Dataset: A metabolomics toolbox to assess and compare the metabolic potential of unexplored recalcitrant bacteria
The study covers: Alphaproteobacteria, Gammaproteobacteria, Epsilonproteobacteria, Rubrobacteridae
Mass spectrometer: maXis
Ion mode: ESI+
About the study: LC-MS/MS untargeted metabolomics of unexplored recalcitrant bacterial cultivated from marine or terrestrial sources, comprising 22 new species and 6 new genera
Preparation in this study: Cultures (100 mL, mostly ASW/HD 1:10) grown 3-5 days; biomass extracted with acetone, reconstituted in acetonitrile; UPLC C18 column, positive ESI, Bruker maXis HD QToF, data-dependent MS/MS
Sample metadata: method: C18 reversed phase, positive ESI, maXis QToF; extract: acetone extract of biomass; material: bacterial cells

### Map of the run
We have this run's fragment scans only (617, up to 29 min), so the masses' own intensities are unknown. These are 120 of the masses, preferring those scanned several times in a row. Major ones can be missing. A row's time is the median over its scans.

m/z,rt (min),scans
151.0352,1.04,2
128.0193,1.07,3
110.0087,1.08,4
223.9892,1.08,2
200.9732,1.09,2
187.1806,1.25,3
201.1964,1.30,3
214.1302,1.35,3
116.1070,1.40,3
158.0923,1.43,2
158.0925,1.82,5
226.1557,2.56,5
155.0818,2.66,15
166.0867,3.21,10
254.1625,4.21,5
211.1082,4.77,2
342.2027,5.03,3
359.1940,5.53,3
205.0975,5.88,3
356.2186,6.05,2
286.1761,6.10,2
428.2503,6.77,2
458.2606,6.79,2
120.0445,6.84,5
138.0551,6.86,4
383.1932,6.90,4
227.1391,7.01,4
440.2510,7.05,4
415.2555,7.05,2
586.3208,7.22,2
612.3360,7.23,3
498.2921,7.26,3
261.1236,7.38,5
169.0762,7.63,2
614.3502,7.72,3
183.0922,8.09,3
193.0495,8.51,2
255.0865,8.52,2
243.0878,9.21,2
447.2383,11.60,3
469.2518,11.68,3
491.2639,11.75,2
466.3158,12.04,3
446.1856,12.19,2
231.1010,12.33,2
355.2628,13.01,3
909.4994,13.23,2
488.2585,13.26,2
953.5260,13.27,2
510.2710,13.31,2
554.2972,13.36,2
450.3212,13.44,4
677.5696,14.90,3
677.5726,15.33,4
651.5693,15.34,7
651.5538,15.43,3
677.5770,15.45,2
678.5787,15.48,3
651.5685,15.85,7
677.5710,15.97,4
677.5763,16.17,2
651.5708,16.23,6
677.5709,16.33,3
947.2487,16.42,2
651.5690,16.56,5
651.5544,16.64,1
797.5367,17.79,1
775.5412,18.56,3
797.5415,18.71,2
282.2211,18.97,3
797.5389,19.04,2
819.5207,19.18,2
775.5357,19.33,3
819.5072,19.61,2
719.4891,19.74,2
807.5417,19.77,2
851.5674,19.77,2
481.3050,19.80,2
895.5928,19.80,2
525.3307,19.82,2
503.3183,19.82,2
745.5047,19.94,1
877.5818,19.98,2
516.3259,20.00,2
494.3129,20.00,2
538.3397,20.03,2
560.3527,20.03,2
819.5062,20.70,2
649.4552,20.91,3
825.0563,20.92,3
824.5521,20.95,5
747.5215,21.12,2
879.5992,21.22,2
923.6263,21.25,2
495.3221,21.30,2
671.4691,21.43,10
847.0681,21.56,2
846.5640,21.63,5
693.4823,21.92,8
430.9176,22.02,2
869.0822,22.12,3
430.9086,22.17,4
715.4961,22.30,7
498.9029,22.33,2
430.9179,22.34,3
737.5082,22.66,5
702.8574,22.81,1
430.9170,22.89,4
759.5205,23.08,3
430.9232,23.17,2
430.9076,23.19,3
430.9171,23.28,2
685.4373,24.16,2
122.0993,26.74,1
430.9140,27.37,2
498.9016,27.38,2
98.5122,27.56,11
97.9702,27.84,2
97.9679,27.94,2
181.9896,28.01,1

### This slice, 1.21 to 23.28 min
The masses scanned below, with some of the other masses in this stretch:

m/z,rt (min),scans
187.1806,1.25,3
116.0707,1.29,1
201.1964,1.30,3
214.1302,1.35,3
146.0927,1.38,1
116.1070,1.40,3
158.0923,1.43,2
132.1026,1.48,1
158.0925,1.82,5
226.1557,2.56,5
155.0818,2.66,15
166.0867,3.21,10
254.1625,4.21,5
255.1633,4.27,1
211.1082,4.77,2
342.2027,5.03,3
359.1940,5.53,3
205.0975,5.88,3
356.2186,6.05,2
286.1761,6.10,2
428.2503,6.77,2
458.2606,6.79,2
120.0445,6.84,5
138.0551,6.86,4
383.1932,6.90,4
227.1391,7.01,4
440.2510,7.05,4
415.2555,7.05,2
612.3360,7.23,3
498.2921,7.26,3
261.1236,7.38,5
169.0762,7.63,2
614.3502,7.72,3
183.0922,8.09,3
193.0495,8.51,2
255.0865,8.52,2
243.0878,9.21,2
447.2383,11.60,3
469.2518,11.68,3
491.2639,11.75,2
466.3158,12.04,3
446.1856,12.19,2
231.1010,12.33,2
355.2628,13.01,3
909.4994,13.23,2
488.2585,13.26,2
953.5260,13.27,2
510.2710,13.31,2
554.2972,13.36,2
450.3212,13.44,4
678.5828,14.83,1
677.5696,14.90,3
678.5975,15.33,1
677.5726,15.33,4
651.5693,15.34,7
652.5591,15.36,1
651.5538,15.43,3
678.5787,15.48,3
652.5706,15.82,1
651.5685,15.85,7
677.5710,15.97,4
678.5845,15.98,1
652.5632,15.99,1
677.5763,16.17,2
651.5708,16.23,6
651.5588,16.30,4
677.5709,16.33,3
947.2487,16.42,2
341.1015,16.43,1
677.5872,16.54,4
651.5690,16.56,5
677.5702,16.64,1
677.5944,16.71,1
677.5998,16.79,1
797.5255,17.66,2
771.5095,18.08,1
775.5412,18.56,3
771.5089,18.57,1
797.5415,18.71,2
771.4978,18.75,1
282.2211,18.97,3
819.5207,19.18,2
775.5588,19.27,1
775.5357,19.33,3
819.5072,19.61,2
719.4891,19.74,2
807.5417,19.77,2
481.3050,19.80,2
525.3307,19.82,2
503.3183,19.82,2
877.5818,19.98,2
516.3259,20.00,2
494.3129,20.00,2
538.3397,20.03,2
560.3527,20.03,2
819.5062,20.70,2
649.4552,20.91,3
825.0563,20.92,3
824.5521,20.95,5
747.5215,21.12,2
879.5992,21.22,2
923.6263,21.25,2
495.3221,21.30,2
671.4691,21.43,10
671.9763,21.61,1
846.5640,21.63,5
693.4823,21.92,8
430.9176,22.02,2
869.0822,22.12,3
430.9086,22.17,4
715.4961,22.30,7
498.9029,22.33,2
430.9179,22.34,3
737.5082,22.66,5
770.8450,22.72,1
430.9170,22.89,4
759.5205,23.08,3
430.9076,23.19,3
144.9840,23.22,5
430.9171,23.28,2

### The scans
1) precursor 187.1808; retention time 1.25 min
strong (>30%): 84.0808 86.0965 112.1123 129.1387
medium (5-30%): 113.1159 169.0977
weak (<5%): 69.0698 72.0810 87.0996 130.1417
Fragments: 112.1123 C7H14N+, 86.0965 C5H12N+. Likely formula C10H22N2O ([M+H]+, ion C10H23N2O+). (p = 0.99).
Ranked candidates for C10H22N2O [M+H]+:
  CC(=O)CC(C)NCCCCCN (in silico) (0.21)
  not listed (0.79)

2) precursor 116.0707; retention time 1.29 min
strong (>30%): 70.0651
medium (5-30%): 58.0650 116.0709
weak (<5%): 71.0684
Assigned ions: 70.0651 C4H8N+, 58.0650 C3H8N+. [M+H]+ of C5H9NO2: Proline, O=C(O)C1CCCN1. (p = 0.92). Class: Carboxylic acids and derivatives.
Ranked candidates for C5H9NO2 [M+H]+:
  Proline, O=C(O)C1CCCN1 (0.92)
  not listed (0.08)

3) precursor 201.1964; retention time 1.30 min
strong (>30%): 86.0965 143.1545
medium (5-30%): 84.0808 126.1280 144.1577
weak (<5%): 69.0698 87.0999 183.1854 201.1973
Peaks explained: 183.1854 C11H23N2+, 143.1545 C8H19N2+, 126.1280 C8H16N+, 86.0965 C5H12N+, 84.0808 C5H10N+. Likely formula C11H24N2O ([M+H]+, ion C11H25N2O+). (p = 0.99)

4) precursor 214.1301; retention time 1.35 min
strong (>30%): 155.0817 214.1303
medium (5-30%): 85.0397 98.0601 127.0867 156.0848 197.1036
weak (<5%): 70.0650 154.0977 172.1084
Fragments: 155.0817 C7H11N2O2+, 127.0867 C6H11N2O+, 85.0397 C3H5N2O+. Likely formula C8H15N5O2 ([M+H]+, ion C8H16N5O2+). (p = 0.99). Class: Carboxylic acids and derivatives.
Ranked candidates for C8H15N5O2 [M+H]+:
  2-[3-[(2S)-3,6-dioxopiperazin-2-yl]propyl]guanidine, NC(N)=NCCCC1NC(=O)CNC1=O (0.46)
  not listed (0.54)

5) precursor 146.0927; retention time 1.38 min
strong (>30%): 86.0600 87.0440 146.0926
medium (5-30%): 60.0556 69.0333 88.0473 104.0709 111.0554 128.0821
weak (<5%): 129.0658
Fragments: 87.0440 C4H7O2+, 86.0600 C4H8NO+. 4-guanidinobutanoic acid, C5H11N3O2, [M+H]+, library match (level 2). SMILES N=C(N)NCCCC(=O)O. Class: Carboxylic acids and derivatives.

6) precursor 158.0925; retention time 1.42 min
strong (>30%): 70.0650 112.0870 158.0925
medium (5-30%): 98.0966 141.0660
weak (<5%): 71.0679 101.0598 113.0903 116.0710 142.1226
Fragments: 112.0870 C5H10N3+, 70.0650 C4H8N+. Likely formula C6H11N3O2 ([M+H]+, ion C6H12N3O2+). (p = 0.96). Class: Carboxylic acids and derivatives.
Ranked candidates for C6H11N3O2 [M+H]+:
  2-amino-5-(cyanoamino)pentanoic acid, N#CNCCCC(N)C(=O)O (0.30)
  NC1=NCCCC(C(=O)O)N1 (0.23)
  2-amino-2-(propyliminomethylimino)acetic acid, CCCN=CN=C(N)C(=O)O (0.04)
  not listed (0.43)

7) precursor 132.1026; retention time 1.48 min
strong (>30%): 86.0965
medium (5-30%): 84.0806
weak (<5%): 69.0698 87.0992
Assigned product ions: 86.0965 C5H12N+, 84.0806 C5H10N+, 69.0698 C5H9+. Likely formula C6H13NO2 ([M+H]+, ion C6H14NO2+). (p = 0.98). Class: Carboxylic acids and derivatives.
Ranked candidates for C6H13NO2 [M+H]+:
  Leucine, CC(C)CC(N)C(=O)O (0.21)
  Isoleucine, CCC(C)C(N)C(=O)O (0.07)
  N-Methylvaline, CNC(C(=O)O)C(C)C (0.04)
  not listed (0.68)

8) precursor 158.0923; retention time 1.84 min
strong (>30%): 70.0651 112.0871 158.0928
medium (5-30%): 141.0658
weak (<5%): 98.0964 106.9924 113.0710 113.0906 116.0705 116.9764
Fragments: 112.0871 C5H10N3+, 70.0651 C4H8N+. Likely formula C6H11N3O2 ([M+H]+, ion C6H12N3O2+). (p = 0.97). Class: Carboxylic acids and derivatives.
Ranked candidates for C6H11N3O2 [M+H]+:
  2-amino-5-(cyanoamino)pentanoic acid, N#CNCCCC(N)C(=O)O (0.30)
  NC1=NCCCC(C(=O)O)N1 (0.23)
  2-amino-2-(propyliminomethylimino)acetic acid, CCCN=CN=C(N)C(=O)O (0.04)
  not listed (0.43)

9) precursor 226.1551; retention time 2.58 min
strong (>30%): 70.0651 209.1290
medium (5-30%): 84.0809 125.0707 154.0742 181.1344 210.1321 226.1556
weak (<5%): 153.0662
Fragment formulas: 209.1290 C11H17N2O2+, 181.1344 C10H17N2O+, 125.0707 C6H9N2O+, 84.0809 C5H10N+, 70.0651 C4H8N+. Likely formula C11H19N3O2 ([M+H]+, ion C11H20N3O2+). (p = 0.82) Class: Carboxylic acids and derivatives.

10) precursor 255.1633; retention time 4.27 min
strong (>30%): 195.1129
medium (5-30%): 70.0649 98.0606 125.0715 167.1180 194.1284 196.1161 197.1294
Likely formula C11H19N5O2 ([M+H]+, ion C11H20N5O2+). What was isolated is the M+1 isotope of that ion. (p = 0.73)

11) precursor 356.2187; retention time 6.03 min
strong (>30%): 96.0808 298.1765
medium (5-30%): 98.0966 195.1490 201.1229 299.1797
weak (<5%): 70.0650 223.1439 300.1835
Low-mass fragments fit 98.0966 C6H12N+, 96.0808 C6H10N+. Ranked ion formulas (unconfirmed): C17H30N3O5+ 0.49. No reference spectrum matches.

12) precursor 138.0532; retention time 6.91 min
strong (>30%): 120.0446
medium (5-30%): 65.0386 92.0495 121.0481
Low-mass fragments fit 92.0495 C6H6N+, 65.0386 C5H5+. No confident formula. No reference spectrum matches.

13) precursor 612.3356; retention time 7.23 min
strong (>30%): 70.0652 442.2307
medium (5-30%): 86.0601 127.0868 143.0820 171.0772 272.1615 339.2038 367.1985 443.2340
Low-mass fragments fit 86.0601 C4H8NO+, 70.0652 C4H8N+. No confident formula. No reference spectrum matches.

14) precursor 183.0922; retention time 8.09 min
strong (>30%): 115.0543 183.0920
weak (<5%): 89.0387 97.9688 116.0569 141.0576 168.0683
Assigned product ions: 115.0543 C9H7+, 89.0387 C7H5+. [M+H]+ of C12H10N2, probably Harman, Cc1nccc2c1[nH]c1ccccc12. (p = 0.79). Class: Harmala alkaloids.
Ranked candidates for C12H10N2 [M+H]+:
  Harman, Cc1nccc2c1[nH]c1ccccc12 (0.79)
  not listed (0.21)

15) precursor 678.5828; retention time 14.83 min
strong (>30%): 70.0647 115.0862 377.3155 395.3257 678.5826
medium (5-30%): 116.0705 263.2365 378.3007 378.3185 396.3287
Tentatively CCCCCCCCC=CCCCCCCCC(=O)OC(C=CCCCCCCCC)CCCCCCC(=O)NC(CCCN)C(=O)O or a related isomer (C41H76N2O5, [M+H]+). What was isolated is the M+1 isotope of that ion. (p = 0.51)

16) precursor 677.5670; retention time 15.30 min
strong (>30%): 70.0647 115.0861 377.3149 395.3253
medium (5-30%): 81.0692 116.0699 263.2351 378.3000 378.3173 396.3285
Low-mass fragments fit 116.0699 C5H10NO2+, 115.0861 C5H11N2O+, 81.0692 C6H9+, 70.0647 C4H8N+. No confident formula. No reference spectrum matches.

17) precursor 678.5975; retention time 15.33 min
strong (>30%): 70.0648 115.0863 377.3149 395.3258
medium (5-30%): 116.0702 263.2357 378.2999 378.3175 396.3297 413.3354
Low-mass fragments fit 116.0702 C5H10NO2+, 115.0863 C5H11N2O+, 70.0648 C4H8N+. No confident formula. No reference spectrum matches.

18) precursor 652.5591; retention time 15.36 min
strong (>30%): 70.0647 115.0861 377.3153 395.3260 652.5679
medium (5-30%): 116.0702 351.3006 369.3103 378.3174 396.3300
Low-mass fragments fit 116.0702 C5H10NO2+, 115.0861 C5H11N2O+, 70.0647 C4H8N+. No confident formula. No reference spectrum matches.

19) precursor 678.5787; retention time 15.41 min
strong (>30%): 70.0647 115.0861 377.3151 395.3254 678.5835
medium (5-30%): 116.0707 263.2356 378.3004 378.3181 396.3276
Peaks explained: 395.3254 C23H43N2O3+, 378.3004 C23H40NO3+, 377.3151 C23H41N2O2+, 116.0707 C5H10NO2+, 115.0861 C5H11N2O+, 70.0647 C4H8N+. Tentatively CCCCC=CCC=CCCCCCCCC(=O)OC(C=CCCCCCCCC)CCCCCCC(=O)NC(CCCN)C(=O)O or a related isomer (C40H72N2O5, [M+NH4]+). (p = 0.63)

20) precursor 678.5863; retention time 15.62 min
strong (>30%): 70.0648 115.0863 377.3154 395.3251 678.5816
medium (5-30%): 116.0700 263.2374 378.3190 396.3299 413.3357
Low-mass fragments fit 116.0700 C5H10NO2+, 115.0863 C5H11N2O+, 70.0648 C4H8N+. No confident formula. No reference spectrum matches.

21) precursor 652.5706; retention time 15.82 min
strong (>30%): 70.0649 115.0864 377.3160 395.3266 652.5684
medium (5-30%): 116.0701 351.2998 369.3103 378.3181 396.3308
Likely formula C39H74N2O5 ([M+H]+, ion C39H75N2O5+). (p = 0.85) Class: Carboxylic acids and derivatives. What was isolated is the M+1 isotope of that ion.

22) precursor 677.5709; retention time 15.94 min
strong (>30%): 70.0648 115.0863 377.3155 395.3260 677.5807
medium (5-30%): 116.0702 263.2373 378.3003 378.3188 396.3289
Low-mass fragments fit 116.0702 C5H10NO2+, 115.0863 C5H11N2O+, 70.0648 C4H8N+. No confident formula. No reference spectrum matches.

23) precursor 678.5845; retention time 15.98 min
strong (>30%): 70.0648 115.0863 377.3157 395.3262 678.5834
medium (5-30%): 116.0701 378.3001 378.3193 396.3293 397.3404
Tentatively CCCCCCCCC=CCCCCCCCC(=O)OC(C=CCCCCCCCC)CCCCCCC(=O)NC(CCCN)C(=O)O or a related isomer (C41H76N2O5, [M+H]+). What was isolated is the M+1 isotope of that ion. (p = 0.52)

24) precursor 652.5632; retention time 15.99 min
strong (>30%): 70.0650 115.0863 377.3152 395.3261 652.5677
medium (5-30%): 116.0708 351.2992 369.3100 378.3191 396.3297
Low-mass fragments fit 116.0708 C5H10NO2+, 115.0863 C5H11N2O+, 70.0650 C4H8N+. Ranked ion formulas (unconfirmed): C38H74N3O5+ 0.27. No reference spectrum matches.

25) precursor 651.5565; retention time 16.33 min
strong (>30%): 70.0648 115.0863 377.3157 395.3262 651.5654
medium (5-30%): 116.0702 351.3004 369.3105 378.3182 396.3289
Low-mass fragments fit 116.0702 C5H10NO2+, 115.0863 C5H11N2O+, 70.0648 C4H8N+. No confident formula. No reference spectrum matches.

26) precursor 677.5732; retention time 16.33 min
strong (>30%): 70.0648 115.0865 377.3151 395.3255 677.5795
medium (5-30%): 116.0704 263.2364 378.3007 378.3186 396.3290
Low-mass fragments fit 116.0704 C5H10NO2+, 115.0865 C5H11N2O+, 70.0648 C4H8N+. No confident formula. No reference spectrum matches.

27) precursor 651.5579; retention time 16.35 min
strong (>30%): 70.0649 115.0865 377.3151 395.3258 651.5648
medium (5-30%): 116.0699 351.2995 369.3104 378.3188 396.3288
Low-mass fragments fit 116.0699 C5H10NO2+, 115.0865 C5H11N2O+, 70.0649 C4H8N+. No confident formula. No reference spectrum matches.

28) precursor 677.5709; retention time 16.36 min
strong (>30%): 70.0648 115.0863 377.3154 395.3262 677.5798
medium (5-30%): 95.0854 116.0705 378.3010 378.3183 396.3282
Low-mass fragments fit 116.0705 C5H10NO2+, 115.0863 C5H11N2O+, 95.0854 C7H11+, 70.0648 C4H8N+. No confident formula. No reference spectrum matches.

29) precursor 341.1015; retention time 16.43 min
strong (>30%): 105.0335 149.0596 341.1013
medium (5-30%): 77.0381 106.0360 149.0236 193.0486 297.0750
Fragment formulas: 297.0750 C17H13O5+, 193.0486 C10H9O4+, 149.0596 C9H9O2+, 105.0335 C7H5O+. Likely formula C19H16O6 ([M+H]+, ion C19H17O6+). (p = 0.84).
Ranked candidates for C19H16O6 [M+H]+:
  C=COC(=O)c1ccc(C(=O)OCCOC(=O)c2ccccc2)cc1 (0.16)
  (8-hydroxy-2-oxo-4-propan-2-yloxychromen-3-yl) benzoate, CC(C)Oc1c(OC(=O)c2ccccc2)c(=O)oc2c(O)cccc12 (0.03)
  not listed (0.81)

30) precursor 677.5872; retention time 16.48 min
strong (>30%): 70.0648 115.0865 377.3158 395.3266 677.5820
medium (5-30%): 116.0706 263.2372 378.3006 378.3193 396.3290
Tentative composition C41H77N2O5+. A better scan would help confirm this. (p = 0.76).
Ranked candidates for C41H76N2O5 [M+H]+:
  CCCCCCCCC=CCCCCCCCC(=O)OC(C=CCCCCCCCC)CCCCCCC(=O)NC(CCCN)C(=O)O (0.24)
  not listed (0.76)

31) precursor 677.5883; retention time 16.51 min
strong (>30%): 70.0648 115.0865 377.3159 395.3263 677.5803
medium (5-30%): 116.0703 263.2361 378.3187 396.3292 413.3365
Low-mass fragments fit 116.0703 C5H10NO2+, 115.0865 C5H11N2O+, 70.0648 C4H8N+. No confident formula. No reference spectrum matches.

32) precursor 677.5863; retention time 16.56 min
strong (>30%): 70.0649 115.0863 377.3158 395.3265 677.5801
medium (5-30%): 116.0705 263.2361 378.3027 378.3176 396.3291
Low-mass fragments fit 116.0705 C5H10NO2+, 115.0863 C5H11N2O+, 70.0649 C4H8N+. No confident formula. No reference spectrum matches.

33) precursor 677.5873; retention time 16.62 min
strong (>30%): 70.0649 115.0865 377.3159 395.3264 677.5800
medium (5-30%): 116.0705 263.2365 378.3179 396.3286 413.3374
Low-mass fragments fit 116.0705 C5H10NO2+, 115.0865 C5H11N2O+, 70.0649 C4H8N+. No confident formula. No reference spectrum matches.

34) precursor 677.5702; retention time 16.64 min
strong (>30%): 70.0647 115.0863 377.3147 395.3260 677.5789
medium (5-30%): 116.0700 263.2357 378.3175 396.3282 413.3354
Low-mass fragments fit 116.0700 C5H10NO2+, 115.0863 C5H11N2O+, 70.0647 C4H8N+. No confident formula. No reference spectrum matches.

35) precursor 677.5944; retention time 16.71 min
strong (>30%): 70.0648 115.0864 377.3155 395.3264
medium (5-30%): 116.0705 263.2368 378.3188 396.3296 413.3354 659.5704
Low-mass fragments fit 116.0705 C5H10NO2+, 115.0864 C5H11N2O+, 70.0648 C4H8N+. No confident formula. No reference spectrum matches.

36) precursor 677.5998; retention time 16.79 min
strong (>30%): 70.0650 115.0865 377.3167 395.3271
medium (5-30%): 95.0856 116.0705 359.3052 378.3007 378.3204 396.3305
Low-mass fragments fit 116.0705 C5H10NO2+, 115.0865 C5H11N2O+, 95.0856 C7H11+, 70.0650 C4H8N+. No confident formula. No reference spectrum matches.

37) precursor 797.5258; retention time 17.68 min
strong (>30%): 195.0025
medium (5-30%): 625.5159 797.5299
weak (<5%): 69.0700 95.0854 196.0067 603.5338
Tentative composition C42H79NaO10P+.

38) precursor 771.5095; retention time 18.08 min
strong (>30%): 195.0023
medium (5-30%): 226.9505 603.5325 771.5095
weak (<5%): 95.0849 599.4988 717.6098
Fragments: 195.0023 C3H9NaO6P+, 95.0849 C7H11+. Likely formula C40H77O10P ([M+Na]+, ion C40H77NaO10P+). (p = 0.93) Class: Glycerophospholipids.

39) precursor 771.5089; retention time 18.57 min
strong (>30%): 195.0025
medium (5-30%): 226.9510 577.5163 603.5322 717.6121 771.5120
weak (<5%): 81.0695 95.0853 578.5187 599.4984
Peaks explained: 195.0025 C3H9NaO6P+, 95.0853 C7H11+. Tentative composition C40H77NaO10P+.

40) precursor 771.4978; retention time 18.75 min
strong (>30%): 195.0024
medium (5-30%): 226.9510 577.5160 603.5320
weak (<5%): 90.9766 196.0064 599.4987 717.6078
Tentative composition C40H75NaO10P+.

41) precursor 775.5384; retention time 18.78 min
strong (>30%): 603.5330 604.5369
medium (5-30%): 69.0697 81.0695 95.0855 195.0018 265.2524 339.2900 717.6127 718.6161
Low-mass fragments fit 95.0855 C7H11+, 81.0695 C6H9+, 69.0697 C5H9+. No confident formula. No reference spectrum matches.

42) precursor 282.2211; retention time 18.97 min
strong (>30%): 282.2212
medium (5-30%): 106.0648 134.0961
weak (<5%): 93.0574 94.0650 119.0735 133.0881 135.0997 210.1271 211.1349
Assigned ions: 210.1271 C15H16N+, 134.0961 C9H12N+, 106.0648 C7H8N+, 94.0650 C6H8N+. Tentatively N-phenyl-4-(2,4,4-trimethylpentan-2-yl)aniline, CC(C)(C)CC(C)(C)c1ccc(Nc2ccccc2)cc1 (C20H27N, [M+H]+). (p = 0.55). Class: Benzene and substituted derivatives.
Ranked candidates for C20H27N [M+H]+:
  N-phenyl-4-(2,4,4-trimethylpentan-2-yl)aniline, CC(C)(C)CC(C)(C)c1ccc(Nc2ccccc2)cc1 (0.55)
  DBDPA, CC(C)(C)c1ccc(Nc2ccc(C(C)(C)C)cc2)cc1 (0.10)
  4-(2-methylheptan-2-yl)-N-phenylaniline, CCCCCC(C)(C)c1ccc(Nc2ccccc2)cc1 (0.06)
  not listed (0.29)

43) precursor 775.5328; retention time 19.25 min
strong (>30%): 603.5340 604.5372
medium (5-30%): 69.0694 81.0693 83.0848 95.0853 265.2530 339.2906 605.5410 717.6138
Low-mass fragments fit 95.0853 C7H11+, 83.0848 C6H11+, 81.0693 C6H9+, 69.0694 C5H9+. No confident formula. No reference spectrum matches.

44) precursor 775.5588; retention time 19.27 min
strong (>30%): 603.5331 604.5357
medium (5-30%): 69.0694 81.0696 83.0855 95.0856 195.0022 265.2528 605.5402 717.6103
Low-mass fragments fit 95.0856 C7H11+, 83.0855 C6H11+, 81.0696 C6H9+, 69.0694 C5H9+. No confident formula. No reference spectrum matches.

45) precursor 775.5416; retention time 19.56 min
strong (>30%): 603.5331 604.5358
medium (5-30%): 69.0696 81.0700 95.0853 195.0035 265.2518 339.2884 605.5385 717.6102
Low-mass fragments fit 95.0853 C7H11+, 81.0700 C6H9+, 69.0696 C5H9+. No confident formula. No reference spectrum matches.

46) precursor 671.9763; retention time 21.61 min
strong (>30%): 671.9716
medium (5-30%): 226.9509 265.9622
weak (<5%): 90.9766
Reads as inorganic or metal-containing ion. (p = 0.80)

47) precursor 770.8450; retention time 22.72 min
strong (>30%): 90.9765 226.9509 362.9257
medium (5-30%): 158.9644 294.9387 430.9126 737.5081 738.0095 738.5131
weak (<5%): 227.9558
Reads as salt cluster ion (C8H15O23P2Na10+). (p = 0.74)

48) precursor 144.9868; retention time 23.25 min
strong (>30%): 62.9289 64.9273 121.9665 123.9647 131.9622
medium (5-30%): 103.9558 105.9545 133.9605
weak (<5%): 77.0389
Reads as inorganic or metal-containing ion. (p = 0.80)

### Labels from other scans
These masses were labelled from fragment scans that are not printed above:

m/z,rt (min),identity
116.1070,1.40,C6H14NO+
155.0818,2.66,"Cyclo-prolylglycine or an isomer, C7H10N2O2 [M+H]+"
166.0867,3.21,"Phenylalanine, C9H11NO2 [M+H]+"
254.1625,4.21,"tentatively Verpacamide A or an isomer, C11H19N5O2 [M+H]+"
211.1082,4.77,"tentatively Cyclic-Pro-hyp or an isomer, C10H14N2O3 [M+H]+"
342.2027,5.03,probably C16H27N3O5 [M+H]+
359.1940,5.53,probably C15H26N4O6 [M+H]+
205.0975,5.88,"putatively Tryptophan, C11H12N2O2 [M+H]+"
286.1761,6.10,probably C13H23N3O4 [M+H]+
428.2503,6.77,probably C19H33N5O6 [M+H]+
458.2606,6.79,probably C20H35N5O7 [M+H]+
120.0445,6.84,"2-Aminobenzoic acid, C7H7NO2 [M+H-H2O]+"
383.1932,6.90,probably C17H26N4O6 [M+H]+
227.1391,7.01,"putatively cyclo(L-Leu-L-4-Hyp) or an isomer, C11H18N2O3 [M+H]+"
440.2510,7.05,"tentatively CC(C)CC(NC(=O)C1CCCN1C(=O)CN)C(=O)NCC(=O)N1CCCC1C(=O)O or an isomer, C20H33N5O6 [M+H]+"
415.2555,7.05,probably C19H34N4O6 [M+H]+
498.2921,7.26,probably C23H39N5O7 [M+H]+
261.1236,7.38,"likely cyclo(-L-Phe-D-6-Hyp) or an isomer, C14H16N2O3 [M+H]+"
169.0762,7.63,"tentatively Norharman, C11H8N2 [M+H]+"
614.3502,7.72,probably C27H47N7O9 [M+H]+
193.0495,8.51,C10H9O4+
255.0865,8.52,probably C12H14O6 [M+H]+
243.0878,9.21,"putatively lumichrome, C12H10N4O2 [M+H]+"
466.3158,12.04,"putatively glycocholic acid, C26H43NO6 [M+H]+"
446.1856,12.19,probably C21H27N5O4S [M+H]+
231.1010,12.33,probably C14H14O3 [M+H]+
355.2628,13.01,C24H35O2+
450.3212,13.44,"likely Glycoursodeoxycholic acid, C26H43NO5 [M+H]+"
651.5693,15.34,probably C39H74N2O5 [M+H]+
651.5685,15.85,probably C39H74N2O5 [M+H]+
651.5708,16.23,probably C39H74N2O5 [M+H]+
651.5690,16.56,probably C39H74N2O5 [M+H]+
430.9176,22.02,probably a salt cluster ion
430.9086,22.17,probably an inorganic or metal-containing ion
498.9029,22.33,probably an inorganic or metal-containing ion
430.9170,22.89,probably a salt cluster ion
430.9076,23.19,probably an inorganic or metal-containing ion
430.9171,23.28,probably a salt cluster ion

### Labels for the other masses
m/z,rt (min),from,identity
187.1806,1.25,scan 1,probably C10H22N2O [M+H]+
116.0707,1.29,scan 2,"Proline, C5H9NO2 [M+H]+"
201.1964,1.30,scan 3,probably C11H24N2O [M+H]+
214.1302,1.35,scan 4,probably C8H15N5O2 [M+H]+
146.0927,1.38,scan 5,"putatively 4-guanidinobutanoic acid, C5H11N3O2 [M+H]+"
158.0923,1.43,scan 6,probably C6H11N3O2 [M+H]+
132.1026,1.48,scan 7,probably C6H13NO2 [M+H]+
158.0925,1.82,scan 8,probably C6H11N3O2 [M+H]+
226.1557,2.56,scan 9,probably C11H19N3O2 [M+H]+
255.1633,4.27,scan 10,perhaps an isotope peak of C11H20N5O2+
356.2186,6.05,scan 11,unknown
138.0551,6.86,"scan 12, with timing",probably [M+H]+ of the molecule that gives 120.0445 (2-Aminobenzoic acid)
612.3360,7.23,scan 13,unknown
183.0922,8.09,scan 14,"likely Harman, C12H10N2 [M+H]+"
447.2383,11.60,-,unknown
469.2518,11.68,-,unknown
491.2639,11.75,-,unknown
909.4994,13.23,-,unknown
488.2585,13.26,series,"likely a PEG-type polymer or detergent, in a series 44.026 Da apart in neutral mass"
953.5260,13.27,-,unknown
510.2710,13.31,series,"likely a PEG-type polymer or detergent, in a series 44.026 Da apart in neutral mass"
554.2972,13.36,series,"likely a PEG-type polymer or detergent, in a series 44.026 Da apart in neutral mass"
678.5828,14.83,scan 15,perhaps an isotope peak of C41H77N2O5+
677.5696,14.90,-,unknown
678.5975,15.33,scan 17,unknown
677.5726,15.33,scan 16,unknown
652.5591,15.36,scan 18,unknown
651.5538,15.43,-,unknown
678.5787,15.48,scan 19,"tentatively CCCCC=CCC=CCCCCCCCC(=O)OC(C=CCCCCCCCC)CCCCCCC(=O)NC(CCCN)C(=O)O or an isomer, C40H72N2O5 [M+NH4]+"
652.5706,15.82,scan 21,perhaps an isotope peak of C39H75N2O5+
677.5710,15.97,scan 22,unknown
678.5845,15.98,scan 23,perhaps an isotope peak of C41H77N2O5+
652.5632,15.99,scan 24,unknown
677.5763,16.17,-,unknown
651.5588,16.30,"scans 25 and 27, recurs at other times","unknown (perhaps background, or a peak's tail)"
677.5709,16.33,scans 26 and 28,unknown
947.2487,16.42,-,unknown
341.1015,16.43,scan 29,probably C19H16O6 [M+H]+
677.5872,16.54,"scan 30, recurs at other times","tentatively C41H77N2O5+ (perhaps background, or a peak's tail)"
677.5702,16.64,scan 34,unknown
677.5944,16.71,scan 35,unknown
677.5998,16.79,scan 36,unknown
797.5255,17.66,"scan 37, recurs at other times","tentatively C42H79NaO10P+ (perhaps background, or a peak's tail)"
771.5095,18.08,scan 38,probably C40H77O10P [M+Na]+
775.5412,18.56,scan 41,unknown
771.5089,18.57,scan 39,tentatively C40H77NaO10P+
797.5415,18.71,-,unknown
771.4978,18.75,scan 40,perhaps an isotope peak of C40H75NaO10P+
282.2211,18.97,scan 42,"tentatively N-phenyl-4-(2,4,4-trimethylpentan-2-yl)aniline, C20H27N [M+H]+, usually a lab contaminant"
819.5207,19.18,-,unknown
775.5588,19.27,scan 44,unknown
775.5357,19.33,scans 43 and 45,unknown
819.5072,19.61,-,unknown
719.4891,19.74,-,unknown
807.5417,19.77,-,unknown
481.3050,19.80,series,"likely a PEG-type polymer or detergent, in a series 44.026 Da apart in neutral mass"
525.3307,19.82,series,"likely a PEG-type polymer or detergent, in a series 44.026 Da apart in neutral mass"
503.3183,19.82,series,"likely a PEG-type polymer or detergent, in a series 44.026 Da apart in neutral mass"
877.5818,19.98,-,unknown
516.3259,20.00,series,"likely a PEG-type polymer or detergent, in a series 44.026 Da apart in neutral mass"
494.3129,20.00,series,"likely a PEG-type polymer or detergent, in a series 44.026 Da apart in neutral mass"
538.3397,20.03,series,"likely a PEG-type polymer or detergent, in a series 44.026 Da apart in neutral mass"
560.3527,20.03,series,"likely a PEG-type polymer or detergent, in a series 44.026 Da apart in neutral mass"
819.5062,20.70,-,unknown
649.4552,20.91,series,"likely a PEG-type polymer or detergent, in a series 44.026 Da apart in neutral mass"
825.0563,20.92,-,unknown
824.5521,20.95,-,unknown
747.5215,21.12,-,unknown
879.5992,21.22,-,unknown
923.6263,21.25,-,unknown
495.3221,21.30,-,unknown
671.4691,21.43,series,"likely a PEG-type polymer or detergent, in a series 44.026 Da apart in neutral mass"
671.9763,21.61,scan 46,probably an inorganic or metal-containing ion
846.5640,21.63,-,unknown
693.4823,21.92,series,"likely a PEG-type polymer or detergent, in a series 44.026 Da apart in neutral mass"
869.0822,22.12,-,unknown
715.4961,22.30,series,"likely a PEG-type polymer or detergent, in a series 44.026 Da apart in neutral mass"
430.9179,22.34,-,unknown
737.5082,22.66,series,"likely a PEG-type polymer or detergent, in a series 44.026 Da apart in neutral mass"
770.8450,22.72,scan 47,probably a salt cluster ion
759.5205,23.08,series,"likely a PEG-type polymer or detergent, in a series 44.026 Da apart in neutral mass"
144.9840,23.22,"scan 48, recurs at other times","probably an inorganic or metal-containing ion (perhaps background, or a peak's tail)"

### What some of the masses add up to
- At 6.84 min, 2 masses probably come from one molecule, 2-Aminobenzoic acid (C7H7NO2): 120.0445 [M+H-H2O]+ and 138.0551 [M+H]+.